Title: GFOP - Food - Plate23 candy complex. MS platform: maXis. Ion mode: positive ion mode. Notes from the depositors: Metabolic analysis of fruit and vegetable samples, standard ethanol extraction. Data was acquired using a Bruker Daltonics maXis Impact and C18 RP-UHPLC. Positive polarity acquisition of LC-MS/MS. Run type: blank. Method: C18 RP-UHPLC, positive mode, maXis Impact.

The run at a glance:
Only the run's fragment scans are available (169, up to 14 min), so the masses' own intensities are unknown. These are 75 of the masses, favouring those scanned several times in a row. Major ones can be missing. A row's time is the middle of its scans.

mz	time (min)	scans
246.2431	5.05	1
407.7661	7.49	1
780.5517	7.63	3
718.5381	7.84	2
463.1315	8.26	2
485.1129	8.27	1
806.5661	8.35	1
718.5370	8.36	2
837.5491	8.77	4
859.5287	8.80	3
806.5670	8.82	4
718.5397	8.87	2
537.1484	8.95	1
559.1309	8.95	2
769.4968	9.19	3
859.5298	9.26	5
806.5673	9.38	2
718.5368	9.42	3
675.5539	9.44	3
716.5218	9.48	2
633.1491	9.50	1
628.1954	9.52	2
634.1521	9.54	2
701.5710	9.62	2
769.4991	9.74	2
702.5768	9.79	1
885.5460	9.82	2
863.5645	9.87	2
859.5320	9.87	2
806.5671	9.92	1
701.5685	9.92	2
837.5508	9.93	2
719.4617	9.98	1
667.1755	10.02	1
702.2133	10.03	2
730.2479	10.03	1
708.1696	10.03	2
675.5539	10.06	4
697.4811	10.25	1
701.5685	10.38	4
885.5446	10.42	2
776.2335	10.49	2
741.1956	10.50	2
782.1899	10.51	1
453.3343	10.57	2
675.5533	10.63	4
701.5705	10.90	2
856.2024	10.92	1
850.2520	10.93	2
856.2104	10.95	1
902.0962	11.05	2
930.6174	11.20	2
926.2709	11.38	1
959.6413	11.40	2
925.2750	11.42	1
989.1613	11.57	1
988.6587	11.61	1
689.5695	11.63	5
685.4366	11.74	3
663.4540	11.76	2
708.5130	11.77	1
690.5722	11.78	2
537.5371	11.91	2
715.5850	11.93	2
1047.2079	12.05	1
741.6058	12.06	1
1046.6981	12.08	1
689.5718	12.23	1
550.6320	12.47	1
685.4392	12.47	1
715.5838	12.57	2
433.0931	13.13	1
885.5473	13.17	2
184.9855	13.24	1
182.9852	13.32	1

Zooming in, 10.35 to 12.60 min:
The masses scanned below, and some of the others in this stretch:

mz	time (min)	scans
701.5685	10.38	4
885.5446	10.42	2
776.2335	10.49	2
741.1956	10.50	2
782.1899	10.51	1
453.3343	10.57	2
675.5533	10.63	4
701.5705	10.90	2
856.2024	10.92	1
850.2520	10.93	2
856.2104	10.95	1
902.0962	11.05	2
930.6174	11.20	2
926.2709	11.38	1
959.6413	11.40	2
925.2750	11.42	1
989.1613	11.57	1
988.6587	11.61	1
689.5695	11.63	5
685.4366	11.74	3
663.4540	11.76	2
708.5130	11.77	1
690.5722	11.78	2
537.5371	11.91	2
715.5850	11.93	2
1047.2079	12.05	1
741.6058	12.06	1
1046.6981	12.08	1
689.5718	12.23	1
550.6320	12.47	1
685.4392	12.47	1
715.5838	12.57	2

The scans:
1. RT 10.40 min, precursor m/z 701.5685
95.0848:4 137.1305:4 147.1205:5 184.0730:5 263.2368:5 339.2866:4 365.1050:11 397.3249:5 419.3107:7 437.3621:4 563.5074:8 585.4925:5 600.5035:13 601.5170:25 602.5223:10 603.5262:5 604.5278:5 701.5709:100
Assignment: Best ion formula, uncertain: C42H78NaO6+. Confidence 0.55.
Annotated peaks: 701.5709: C42H78NaO6+ (precursor); 437.3621: C27H49O4+; 419.3107: C24H44NaO4+; 263.2368: C18H31O+; 95.0848: C7H11+

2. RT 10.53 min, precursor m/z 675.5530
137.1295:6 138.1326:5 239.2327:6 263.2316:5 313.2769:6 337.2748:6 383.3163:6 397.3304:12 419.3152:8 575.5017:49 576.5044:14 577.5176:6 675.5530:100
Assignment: Best ion formula, uncertain: C40H76NaO6+. Confidence 0.64.
Annotated peaks: 675.5530: C40H76NaO6+ (precursor); 397.3304: C24H45O4+; 383.3163: C23H43O4+

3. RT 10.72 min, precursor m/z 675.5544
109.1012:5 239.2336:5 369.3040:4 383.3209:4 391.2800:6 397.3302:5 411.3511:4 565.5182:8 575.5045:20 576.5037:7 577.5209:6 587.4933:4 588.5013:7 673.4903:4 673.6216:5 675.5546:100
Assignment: Ion C40H76NaO6+, likely [M+Na]+ of C40H76O6; structure open. Confidence 0.74.
Annotated peaks: 675.5546: C40H76NaO6+ (precursor); 575.5045: C37H67O4+; 565.5182: C36H69O4+; 397.3302: C24H45O4+; 391.2800: C22H40NaO4+; 109.1012: C8H13+

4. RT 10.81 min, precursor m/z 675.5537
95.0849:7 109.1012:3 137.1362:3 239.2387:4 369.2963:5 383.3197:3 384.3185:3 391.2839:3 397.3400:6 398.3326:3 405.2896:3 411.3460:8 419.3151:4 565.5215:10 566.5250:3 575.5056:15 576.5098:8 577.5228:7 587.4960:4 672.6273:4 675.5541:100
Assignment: Best ion formula, uncertain: C40H76NaO6+.

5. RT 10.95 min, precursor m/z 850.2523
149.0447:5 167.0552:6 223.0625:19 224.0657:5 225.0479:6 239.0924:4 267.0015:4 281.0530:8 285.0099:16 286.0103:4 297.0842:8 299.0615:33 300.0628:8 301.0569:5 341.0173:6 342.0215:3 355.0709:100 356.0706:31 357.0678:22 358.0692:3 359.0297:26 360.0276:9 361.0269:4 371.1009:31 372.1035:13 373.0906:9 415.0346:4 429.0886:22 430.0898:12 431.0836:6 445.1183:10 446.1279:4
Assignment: Reads as siloxane background ion. Confidence 0.95.

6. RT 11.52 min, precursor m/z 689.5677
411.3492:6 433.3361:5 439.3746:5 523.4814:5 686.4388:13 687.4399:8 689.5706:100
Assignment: Best ion formula, uncertain: C43H77O6+. This scan alone may not settle the call.

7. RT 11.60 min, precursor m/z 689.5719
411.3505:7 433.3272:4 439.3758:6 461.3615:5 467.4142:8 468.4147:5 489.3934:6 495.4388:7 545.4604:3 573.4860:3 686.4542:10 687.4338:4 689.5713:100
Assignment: Best ion formula, uncertain: C43H77O6+. Confidence 0.71. Class: Glycerolipids.
Annotated peaks: 689.5713: C43H77O6+ (precursor); 573.4860: C37H65O4+; 495.4388: C31H59O4+; 489.3934: C31H53O4+; 461.3615: C29H49O4+; 439.3758: C27H51O4+; 433.3272: C27H45O4+

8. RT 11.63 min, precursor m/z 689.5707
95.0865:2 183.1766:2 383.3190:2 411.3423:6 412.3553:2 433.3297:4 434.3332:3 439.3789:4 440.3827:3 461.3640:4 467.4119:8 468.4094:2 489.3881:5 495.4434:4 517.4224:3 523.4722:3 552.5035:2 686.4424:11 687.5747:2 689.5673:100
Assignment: Composition C41H78NaO6+; not identified further. This scan alone may not settle the call.

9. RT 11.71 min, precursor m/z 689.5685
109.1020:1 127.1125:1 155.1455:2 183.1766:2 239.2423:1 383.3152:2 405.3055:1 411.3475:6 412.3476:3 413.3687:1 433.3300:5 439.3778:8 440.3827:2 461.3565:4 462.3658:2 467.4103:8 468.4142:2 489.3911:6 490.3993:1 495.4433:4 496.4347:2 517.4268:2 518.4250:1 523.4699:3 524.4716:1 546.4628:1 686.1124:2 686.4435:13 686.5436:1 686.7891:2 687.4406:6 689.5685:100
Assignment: Composition C41H78NaO6+; not identified further.

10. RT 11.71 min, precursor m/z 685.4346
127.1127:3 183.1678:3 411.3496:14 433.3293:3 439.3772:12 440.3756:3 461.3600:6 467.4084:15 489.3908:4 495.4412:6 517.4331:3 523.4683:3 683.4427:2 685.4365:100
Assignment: Composition C42H63NaO4P+; not identified further. Another ion of the same compound would help confirm this.

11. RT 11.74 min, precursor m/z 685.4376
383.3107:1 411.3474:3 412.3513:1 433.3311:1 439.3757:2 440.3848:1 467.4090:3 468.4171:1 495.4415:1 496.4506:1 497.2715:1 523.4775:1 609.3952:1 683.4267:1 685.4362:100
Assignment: Composition C42H63NaO4P+; not identified further. Another ion of the same compound would help confirm this.

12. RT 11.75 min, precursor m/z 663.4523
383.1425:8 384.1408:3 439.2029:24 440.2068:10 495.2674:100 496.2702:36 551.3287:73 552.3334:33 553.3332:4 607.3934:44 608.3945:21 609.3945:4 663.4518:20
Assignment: Putatively Tris(2,4-di-tert-butylphenyl)phosphate (C42H63O4P, [M+H]+): CC(C)(C)c1ccc(OP(=O)(Oc2ccc(C(C)(C)C)cc2C(C)(C)C)Oc2ccc(C(C)(C)C)cc2C(C)(C)C)c(C(C)(C)C)c1. (Organic acids and derivatives > Organic phosphoric acids and derivatives).
Annotated peaks: 663.4518: C42H64O4P+ (precursor); 551.3287: C34H48O4P+; 439.2029: C26H32O4P+

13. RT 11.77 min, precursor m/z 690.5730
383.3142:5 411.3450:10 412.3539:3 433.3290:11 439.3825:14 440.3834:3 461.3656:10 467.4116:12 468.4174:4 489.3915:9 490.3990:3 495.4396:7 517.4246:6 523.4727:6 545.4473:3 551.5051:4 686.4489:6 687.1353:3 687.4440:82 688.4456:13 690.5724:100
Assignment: Composition C41H78NaO6+; not identified further. The selected precursor is its M+1 isotope peak.

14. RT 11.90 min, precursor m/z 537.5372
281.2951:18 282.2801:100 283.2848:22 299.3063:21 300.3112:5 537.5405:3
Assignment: Composition C34H69N2O2+; not identified further.

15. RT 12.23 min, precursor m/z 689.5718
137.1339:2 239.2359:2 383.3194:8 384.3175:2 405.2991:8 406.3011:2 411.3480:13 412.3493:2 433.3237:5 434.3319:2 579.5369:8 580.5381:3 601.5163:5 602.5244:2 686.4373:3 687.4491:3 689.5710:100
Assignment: Best ion formula, uncertain: C41H78NaO6+. This scan alone may not settle the call.

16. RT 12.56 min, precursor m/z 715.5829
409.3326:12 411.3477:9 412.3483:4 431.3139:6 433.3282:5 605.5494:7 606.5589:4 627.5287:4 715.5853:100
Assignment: Composition C43H80NaO6+; not identified further. Confidence 0.99. Class: Glycerolipids.
Annotated peaks: 715.5853: C43H80NaO6+ (precursor); 431.3139: C25H44NaO4+; 411.3477: C25H47O4+

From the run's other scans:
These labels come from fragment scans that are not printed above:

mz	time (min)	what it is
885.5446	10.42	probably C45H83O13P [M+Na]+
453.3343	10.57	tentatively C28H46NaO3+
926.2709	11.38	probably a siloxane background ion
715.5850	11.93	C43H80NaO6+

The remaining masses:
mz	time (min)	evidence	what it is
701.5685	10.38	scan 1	tentatively C42H78NaO6+
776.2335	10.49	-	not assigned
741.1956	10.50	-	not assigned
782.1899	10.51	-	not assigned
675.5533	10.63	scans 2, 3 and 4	probably C40H76O6 [M+Na]+
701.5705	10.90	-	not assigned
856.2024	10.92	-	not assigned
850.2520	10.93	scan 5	probably a siloxane background ion
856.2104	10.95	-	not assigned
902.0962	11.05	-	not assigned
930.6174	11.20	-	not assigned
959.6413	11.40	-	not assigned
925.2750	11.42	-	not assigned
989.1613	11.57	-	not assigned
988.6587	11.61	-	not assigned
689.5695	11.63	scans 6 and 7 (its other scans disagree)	tentatively C43H77O6+
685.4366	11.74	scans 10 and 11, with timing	probably [M+Na]+ of the molecule that gives 663.4540 (putatively Tris(2,4-di-tert-butylphenyl)phosphate), usually a lab contaminant
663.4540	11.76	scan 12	putatively Tris(2,4-di-tert-butylphenyl)phosphate, C42H63O4P [M+H]+, usually a lab contaminant
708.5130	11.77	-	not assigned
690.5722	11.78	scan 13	perhaps an isotope peak of C41H78NaO6+
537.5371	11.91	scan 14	probably C34H69N2O2+
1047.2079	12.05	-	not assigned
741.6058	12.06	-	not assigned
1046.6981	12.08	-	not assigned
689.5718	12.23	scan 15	tentatively C41H78NaO6+
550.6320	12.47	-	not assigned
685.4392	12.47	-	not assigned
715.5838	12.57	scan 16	C43H80NaO6+

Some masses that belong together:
- At 11.76 min, 2 masses probably come from one molecule, putatively Tris(2,4-di-tert-butylphenyl)phosphate (C42H63O4P), usually a lab contaminant: 663.4540 [M+H]+ and 685.4366 [M+Na]+.